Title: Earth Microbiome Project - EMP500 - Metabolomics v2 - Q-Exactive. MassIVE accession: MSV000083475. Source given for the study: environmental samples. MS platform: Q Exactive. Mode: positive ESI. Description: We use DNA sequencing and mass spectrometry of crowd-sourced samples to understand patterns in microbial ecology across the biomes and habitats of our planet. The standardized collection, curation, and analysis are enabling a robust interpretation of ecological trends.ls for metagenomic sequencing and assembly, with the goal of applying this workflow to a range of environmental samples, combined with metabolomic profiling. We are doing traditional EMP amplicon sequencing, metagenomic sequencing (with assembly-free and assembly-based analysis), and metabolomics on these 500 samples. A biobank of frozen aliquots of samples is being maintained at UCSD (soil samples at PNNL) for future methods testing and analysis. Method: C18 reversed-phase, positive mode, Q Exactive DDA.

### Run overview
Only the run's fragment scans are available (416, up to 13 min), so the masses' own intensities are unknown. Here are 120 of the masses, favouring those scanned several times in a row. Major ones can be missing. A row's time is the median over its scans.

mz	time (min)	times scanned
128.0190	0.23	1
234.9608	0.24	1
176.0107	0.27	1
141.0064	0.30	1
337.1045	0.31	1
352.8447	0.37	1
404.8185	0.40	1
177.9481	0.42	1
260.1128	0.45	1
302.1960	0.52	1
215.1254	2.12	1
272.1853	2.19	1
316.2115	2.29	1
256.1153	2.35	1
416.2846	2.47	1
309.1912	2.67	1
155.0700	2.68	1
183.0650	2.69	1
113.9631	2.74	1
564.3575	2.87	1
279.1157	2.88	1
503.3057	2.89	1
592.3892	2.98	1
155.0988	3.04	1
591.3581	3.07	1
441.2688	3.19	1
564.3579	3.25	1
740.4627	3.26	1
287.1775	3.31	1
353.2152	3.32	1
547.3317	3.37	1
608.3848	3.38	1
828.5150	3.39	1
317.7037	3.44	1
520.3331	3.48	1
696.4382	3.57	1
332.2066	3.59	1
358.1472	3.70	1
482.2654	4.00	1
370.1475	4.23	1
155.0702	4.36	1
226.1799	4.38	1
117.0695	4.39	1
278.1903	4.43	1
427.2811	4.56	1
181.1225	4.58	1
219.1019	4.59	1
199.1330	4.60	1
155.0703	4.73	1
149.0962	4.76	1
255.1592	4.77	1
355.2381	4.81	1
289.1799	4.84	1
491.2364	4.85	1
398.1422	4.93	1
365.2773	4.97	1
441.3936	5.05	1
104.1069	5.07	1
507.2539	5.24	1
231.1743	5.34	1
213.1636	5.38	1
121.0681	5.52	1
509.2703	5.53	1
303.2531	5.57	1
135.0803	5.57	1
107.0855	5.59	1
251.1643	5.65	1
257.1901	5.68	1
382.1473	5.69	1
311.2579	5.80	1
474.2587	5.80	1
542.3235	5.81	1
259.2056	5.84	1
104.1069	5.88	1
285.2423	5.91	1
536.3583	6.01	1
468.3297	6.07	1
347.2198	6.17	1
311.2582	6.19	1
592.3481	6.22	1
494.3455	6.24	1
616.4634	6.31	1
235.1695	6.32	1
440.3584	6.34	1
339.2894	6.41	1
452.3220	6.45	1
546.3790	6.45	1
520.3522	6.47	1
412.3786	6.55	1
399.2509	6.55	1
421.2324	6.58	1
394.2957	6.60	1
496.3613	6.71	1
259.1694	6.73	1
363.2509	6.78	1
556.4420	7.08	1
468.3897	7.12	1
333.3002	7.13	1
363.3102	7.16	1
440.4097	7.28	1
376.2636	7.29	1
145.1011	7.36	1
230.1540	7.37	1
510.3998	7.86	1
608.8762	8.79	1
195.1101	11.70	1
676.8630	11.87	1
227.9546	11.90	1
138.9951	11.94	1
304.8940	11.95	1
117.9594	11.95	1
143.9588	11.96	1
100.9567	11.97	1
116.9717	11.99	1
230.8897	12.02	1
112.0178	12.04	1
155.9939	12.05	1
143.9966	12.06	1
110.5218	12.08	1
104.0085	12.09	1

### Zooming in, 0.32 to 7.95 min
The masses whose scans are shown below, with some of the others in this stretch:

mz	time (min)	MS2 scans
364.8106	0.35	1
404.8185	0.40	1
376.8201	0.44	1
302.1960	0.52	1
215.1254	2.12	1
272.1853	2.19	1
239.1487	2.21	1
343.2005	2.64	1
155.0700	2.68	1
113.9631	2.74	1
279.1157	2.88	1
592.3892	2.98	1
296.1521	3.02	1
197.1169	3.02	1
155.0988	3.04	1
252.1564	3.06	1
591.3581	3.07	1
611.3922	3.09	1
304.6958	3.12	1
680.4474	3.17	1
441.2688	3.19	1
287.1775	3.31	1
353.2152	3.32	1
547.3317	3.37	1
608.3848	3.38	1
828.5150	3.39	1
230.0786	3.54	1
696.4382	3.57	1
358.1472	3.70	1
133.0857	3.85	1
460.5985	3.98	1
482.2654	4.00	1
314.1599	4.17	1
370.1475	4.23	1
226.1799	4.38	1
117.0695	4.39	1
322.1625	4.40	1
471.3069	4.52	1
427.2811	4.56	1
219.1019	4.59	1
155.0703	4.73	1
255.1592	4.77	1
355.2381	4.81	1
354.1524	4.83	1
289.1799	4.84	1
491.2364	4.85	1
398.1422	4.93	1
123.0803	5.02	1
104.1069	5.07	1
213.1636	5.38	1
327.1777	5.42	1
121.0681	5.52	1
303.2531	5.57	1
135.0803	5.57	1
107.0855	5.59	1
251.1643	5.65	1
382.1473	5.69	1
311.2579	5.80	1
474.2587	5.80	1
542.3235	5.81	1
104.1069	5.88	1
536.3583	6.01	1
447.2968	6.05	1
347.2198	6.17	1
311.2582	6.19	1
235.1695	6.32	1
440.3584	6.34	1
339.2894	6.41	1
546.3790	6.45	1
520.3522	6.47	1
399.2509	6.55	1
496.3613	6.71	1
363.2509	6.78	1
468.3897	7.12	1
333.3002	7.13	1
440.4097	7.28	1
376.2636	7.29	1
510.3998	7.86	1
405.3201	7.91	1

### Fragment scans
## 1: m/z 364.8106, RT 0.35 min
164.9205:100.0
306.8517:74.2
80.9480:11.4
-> Likely inorganic or metal-containing ion.

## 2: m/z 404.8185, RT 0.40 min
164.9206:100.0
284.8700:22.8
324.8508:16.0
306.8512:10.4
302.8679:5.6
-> Likely inorganic or metal-containing ion.

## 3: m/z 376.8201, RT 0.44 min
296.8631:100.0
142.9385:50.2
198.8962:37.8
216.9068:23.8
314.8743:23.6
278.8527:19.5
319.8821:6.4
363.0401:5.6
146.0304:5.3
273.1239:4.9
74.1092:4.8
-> Likely inorganic or metal-containing ion.

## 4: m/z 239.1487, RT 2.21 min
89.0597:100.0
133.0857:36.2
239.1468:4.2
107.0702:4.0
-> Tentatively pentaethylene glycol, OCCOCCOCCOCCOCCO (C10H22O6, [M+H]+).
Fragment ions: 89.0597: C4H9O2+ (C6H14O4 lost); 107.0702: C4H11O3+ (C6H12O3 lost); 133.0857: C6H13O3+ (C4H10O3 lost); 239.1468: C10H23O6+ precursor
Chance of each structure for C10H22O6 [M+H]+: 60% pentaethylene glycol, OCCOCCOCCOCCOCCO; 40% something else

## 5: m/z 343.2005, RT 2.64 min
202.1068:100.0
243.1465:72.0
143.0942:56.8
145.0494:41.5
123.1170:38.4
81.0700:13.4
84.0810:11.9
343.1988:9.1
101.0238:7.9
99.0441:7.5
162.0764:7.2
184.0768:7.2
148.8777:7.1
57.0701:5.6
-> By mass alone: 123.1170 C9H15+, 101.0238 C4H5O3+, 99.0441 C5H7O2+, 84.0810 C5H10N+, 81.0700 C6H9+, 57.0701 C4H9+.

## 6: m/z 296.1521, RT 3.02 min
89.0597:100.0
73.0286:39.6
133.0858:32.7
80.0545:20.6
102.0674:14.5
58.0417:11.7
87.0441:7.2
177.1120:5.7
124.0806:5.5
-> Best ion formula, uncertain: C12H26NO5S+. This scan alone may not settle the call.
Fragment ions: 73.0286: C3H5O2+; 87.0441: C4H7O2+; 89.0597: C4H9O2+; 133.0858: C6H13O3+ (C6H13NO2S lost); 177.1120: C8H17O4+ (C4H9NOS lost)

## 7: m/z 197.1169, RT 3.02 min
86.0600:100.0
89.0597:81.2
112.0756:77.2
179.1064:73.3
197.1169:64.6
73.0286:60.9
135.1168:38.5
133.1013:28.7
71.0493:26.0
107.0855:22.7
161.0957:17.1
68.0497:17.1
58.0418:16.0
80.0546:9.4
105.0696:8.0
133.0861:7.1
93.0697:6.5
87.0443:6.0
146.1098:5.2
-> Ion formula C11H17O3+; adduct and structure open.
Fragment ions: 71.0493: C4H7O+ (C7H10O2 lost); 73.0286: C3H5O2+ (C8H12O lost); 87.0443: C4H7O2+ (C7H10O lost); 93.0697: C7H9+ (C4H8O3 lost); 105.0696: C8H9+ (C3H8O3 lost); 107.0855: C8H11+ (C3H6O3 lost); 133.1013: C10H13+ (CH2O2 + H2O lost); 135.1168: C10H15+ (CH2O3 lost); 161.0957: C11H13O+ (2 H2O lost); 179.1064: C11H15O2+ (H2O lost); 197.1169: C11H17O3+ precursor

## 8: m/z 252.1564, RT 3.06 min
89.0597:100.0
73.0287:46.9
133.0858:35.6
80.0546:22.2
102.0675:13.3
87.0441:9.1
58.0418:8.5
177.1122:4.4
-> By mass alone: 133.0858 C6H13O3+, 89.0597 C4H9O2+, 87.0441 C4H7O2+, 73.0287 C3H5O2+.

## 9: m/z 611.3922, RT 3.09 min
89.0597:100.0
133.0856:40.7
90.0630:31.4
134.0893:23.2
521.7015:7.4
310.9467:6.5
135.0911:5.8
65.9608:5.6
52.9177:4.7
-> By mass alone: 133.0856 C6H13O3+, 89.0597 C4H9O2+.

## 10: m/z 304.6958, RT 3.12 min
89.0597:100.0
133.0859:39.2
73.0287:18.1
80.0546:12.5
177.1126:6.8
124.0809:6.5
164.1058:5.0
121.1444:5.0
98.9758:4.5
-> By mass alone: 89.0597 C4H9O2+, 73.0287 C3H5O2+.

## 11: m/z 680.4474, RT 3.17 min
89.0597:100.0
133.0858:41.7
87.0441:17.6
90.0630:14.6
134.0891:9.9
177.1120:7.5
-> Tentative formulas, best first: C36H62N3O9+, score 0.47; C34H67NO10P+, score 0.18. By mass alone: 133.0858 C6H13O3+, 89.0597 C4H9O2+, 87.0441 C4H7O2+.

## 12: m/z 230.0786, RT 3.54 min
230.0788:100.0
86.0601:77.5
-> C11H13NNaO3+; most likely C11H13NO3 as [M+Na]+. No structure assigned. This ion alone may not settle the call.
Fragment ions: 86.0601: C4H8NO+ (C7H5NaO2 lost); 230.0788: C11H13NNaO3+ precursor

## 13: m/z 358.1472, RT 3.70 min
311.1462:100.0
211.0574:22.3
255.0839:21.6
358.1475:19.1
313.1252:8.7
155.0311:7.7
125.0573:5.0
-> Tentative formulas, best first: C14H25NNaO8+, score 0.56. The first would be C14H25NO8 as [M+Na]+. If C14H25NNaO8+: assigned ions: 313.1252 C13H22NaO7+, 255.0839 C10H16NaO6+, 211.0574 C8H12NaO5+, 155.0311 C5H8NaO4+, 125.0573 C5H10NaO2+.

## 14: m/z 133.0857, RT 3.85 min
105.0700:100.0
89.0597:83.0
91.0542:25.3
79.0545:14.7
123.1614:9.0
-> Ion formula C6H13O3+; adduct and structure open.

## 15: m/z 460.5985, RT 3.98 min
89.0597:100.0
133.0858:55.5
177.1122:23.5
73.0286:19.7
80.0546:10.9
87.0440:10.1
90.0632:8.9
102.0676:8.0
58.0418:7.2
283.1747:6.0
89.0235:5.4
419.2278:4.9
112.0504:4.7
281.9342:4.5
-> By mass alone: 133.0858 C6H13O3+, 89.0597 C4H9O2+, 89.0235 C3H5O3+, 87.0440 C4H7O2+, 73.0286 C3H5O2+.

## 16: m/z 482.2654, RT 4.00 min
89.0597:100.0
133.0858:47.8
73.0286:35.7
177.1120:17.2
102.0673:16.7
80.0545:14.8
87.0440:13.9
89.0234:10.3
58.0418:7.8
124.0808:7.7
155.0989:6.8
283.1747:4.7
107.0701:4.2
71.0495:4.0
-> By mass alone: 133.0858 C6H13O3+, 89.0597 C4H9O2+, 89.0234 C3H5O3+, 87.0440 C4H7O2+, 73.0286 C3H5O2+.

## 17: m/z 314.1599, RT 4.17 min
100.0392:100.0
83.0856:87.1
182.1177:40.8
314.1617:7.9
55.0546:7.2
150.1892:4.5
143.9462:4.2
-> Tentative formulas, best first: C15H24NO6+, score 0.79. If C15H24NO6+: peaks explained: 182.1177 C10H16NO2+, 100.0392 C4H6NO2+, 83.0856 C6H11+, 55.0546 C4H7+. Mass differences fit C5H8O4 to 182.1177.

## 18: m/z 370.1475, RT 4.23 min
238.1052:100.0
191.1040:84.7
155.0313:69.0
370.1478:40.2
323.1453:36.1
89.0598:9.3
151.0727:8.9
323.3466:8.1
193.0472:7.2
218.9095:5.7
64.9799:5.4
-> Tentative formulas, best first: C15H25NNaO8+, score 0.50. Mass differences fit C5H8O4 to 238.1052. By mass alone: 89.0598 C4H9O2+.

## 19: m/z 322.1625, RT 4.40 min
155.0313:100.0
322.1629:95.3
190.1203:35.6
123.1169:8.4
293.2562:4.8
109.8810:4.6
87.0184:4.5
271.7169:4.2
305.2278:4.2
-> Tentative formulas, best first: C15H25NNaO5+, score 0.11. Mass differences fit C5H8O4 to 190.1203. By mass alone: 123.1169 C9H15+.

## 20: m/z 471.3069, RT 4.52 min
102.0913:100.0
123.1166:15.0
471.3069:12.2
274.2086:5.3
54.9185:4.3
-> C24H43N2O7+; most likely C24H42N2O7 as [M+H]+. No structure assigned. This scan alone may not settle the call.
Fragment ions: 102.0913: C5H12NO+; 123.1166: C9H15+; 471.3069: C24H43N2O7+ precursor

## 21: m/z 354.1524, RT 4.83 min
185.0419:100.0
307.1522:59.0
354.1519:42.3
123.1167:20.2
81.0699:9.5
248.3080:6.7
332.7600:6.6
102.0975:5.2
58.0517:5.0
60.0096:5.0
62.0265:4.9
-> Best ion formula, uncertain: C15H25NNaO7+.
Fragment ions: 81.0699: C6H9+; 123.1167: C9H15+; 185.0419: C6H10NaO5+ (C9H15NO2 lost); 354.1519: C15H25NNaO7+ precursor

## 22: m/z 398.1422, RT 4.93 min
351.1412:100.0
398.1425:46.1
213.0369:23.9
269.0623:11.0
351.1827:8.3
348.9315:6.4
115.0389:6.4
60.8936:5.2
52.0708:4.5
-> Tentative formulas, best first: C16H25NNaO9+, score 0.55; C22H24NO4S+, score 0.42. The first would be C16H25NO9 as [M+Na]+. If C16H25NNaO9+: assigned product ions: 269.0623 C10H14NaO7+, 213.0369 C7H10NaO6+, 115.0389 C5H7O3+.

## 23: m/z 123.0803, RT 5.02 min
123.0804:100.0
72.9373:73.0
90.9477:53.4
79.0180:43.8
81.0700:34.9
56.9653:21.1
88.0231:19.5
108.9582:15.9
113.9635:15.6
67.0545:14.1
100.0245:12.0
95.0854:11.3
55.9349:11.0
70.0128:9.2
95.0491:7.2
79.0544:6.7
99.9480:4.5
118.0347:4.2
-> C8H11O+; most likely C8H10O as [M+H]+. No structure assigned. Much of the strong signal is not assigned to this ion.

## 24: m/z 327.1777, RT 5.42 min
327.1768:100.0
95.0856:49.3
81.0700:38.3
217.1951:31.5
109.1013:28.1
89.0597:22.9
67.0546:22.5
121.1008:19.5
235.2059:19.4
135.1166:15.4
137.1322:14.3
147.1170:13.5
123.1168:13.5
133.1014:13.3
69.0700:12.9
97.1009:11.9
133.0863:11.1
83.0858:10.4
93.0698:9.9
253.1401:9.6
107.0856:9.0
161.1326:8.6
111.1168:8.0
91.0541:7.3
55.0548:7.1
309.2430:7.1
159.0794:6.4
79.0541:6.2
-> By mass alone: 161.1326 C12H17+, 147.1170 C11H15+, 137.1322 C10H17+, 135.1166 C10H15+, 133.1014 C10H13+, 133.0863 C6H13O3+, 123.1168 C9H15+, 121.1008 C9H13+, 111.1168 C8H15+, 109.1013 C8H13+, 107.0856 C8H11+, 97.1009 C7H13+, 95.0856 C7H11+, 93.0698 C7H9+, 91.0541 C7H7+, 89.0597 C4H9O2+, 83.0858 C6H11+, 81.0700 C6H9+, 79.0541 C6H7+, 69.0700 C5H9+, 67.0546 C5H7+, 55.0548 C4H7+.

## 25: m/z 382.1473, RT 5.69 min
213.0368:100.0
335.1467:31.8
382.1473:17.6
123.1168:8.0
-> Best ion formula, uncertain: C16H25NNaO8+.
Fragment ions: 123.1168: C9H15+; 213.0368: C7H10NaO6+ (C9H15NO2 lost); 382.1473: C16H25NNaO8+ precursor

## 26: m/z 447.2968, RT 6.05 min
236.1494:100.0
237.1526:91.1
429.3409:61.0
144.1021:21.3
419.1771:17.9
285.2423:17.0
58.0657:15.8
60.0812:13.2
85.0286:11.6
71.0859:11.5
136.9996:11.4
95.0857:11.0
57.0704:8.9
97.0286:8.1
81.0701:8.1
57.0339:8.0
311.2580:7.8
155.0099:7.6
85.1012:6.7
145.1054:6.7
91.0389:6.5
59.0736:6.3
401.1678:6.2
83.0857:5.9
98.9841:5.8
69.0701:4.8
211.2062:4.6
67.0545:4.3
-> By mass alone: 144.1021 C7H14NO2+, 97.0286 C5H5O2+, 95.0857 C7H11+, 91.0389 C3H7O3+, 85.1012 C6H13+, 85.0286 C4H5O2+, 83.0857 C6H11+, 81.0701 C6H9+, 71.0859 C5H11+, 60.0812 C3H10N+, 58.0657 C3H8N+, 57.0704 C4H9+, 57.0339 C3H5O+.

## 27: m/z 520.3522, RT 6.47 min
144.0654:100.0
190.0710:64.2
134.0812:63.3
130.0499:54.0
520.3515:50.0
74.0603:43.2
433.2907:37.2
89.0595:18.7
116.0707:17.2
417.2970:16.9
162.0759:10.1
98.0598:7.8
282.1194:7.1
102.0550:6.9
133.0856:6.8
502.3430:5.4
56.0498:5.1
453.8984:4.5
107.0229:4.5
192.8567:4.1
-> By mass alone: 144.0654 C6H10NO3+, 134.0812 C5H12NO3+, 130.0499 C5H8NO3+, 116.0707 C5H10NO2+, 102.0550 C4H8NO2+, 98.0598 C5H8NO+, 89.0595 C4H9O2+, 74.0603 C3H8NO+, 56.0498 C3H6N+.

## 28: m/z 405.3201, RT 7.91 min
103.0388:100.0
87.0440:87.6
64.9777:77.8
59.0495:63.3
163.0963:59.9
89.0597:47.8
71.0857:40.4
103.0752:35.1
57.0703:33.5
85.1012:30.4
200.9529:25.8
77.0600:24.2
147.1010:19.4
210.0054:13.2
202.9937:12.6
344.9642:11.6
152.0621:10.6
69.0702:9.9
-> By mass alone: 103.0752 C5H11O2+, 103.0388 C4H7O3+, 89.0597 C4H9O2+, 87.0440 C4H7O2+, 85.1012 C6H13+, 77.0600 C3H9O2+, 71.0857 C5H11+, 69.0702 C5H9+, 59.0495 C3H7O+, 57.0703 C4H9+.

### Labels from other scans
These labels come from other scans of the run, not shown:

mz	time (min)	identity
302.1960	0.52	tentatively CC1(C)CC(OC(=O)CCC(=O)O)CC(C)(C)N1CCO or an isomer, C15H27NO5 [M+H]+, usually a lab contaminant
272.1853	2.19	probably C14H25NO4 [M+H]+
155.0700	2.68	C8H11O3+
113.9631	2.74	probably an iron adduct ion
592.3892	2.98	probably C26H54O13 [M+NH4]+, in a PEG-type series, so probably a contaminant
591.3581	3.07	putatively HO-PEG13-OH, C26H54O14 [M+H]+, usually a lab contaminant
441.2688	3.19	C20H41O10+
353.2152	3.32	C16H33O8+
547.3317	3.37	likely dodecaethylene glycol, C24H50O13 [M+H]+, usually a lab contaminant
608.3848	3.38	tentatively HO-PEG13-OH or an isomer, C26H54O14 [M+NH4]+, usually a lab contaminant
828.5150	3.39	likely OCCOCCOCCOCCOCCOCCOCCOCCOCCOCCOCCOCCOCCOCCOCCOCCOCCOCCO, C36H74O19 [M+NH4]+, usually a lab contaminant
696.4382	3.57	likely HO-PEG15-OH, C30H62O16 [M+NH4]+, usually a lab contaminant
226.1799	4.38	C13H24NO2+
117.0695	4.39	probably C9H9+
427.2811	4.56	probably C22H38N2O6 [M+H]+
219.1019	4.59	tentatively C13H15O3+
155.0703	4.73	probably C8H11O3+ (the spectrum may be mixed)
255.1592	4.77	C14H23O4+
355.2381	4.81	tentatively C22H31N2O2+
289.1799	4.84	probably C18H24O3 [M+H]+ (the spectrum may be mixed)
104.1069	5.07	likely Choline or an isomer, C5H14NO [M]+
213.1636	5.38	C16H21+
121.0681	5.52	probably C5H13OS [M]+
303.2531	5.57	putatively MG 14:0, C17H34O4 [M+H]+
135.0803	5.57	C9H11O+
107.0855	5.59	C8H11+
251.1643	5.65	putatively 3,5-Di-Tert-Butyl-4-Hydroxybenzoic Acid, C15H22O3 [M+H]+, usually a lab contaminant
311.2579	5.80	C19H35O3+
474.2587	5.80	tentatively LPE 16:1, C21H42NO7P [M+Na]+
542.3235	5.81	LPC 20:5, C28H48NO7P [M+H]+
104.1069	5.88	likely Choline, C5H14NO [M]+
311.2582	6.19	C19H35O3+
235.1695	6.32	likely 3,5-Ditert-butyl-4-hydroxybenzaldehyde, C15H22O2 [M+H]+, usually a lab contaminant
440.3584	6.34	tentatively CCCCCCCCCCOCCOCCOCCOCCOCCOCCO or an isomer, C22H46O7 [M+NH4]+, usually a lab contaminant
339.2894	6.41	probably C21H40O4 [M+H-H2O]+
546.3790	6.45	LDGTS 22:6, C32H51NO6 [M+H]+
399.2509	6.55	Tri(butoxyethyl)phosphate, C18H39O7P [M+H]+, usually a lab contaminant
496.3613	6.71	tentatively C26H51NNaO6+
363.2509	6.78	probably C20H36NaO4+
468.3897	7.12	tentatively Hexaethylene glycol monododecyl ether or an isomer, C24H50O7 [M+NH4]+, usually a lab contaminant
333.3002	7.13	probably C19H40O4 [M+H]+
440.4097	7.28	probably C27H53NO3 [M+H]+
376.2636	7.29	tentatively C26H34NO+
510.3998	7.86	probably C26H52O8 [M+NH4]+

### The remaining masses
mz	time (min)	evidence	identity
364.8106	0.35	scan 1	probably an inorganic or metal-containing ion
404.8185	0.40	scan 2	probably an inorganic or metal-containing ion
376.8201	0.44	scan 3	probably an inorganic or metal-containing ion
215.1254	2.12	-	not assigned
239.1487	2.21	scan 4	tentatively pentaethylene glycol, C10H22O6 [M+H]+, usually a lab contaminant
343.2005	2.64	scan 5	not assigned
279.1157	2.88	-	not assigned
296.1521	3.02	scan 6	tentatively C12H26NO5S+
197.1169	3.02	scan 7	C11H17O3+
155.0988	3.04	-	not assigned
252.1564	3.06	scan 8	not assigned
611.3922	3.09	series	likely an ethoxylated polymer, in a series with steps of C2H4O
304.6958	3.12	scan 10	not assigned
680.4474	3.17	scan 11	not assigned
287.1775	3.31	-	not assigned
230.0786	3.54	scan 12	probably C11H13NO3 [M+Na]+
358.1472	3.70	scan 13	not assigned
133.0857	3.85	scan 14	probably C6H13O3+
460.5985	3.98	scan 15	not assigned
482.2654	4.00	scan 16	not assigned
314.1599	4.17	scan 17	not assigned
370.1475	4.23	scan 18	not assigned
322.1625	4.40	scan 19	not assigned
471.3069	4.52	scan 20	probably C24H42N2O7 [M+H]+
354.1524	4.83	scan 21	tentatively C15H25NNaO7+
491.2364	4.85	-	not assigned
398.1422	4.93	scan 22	not assigned
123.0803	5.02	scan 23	probably C8H10O [M+H]+ (the spectrum may be mixed)
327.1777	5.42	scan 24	not assigned
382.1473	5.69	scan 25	tentatively C16H25NNaO8+
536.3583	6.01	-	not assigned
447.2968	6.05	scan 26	not assigned
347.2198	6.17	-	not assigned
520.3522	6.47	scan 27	not assigned
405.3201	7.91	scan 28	not assigned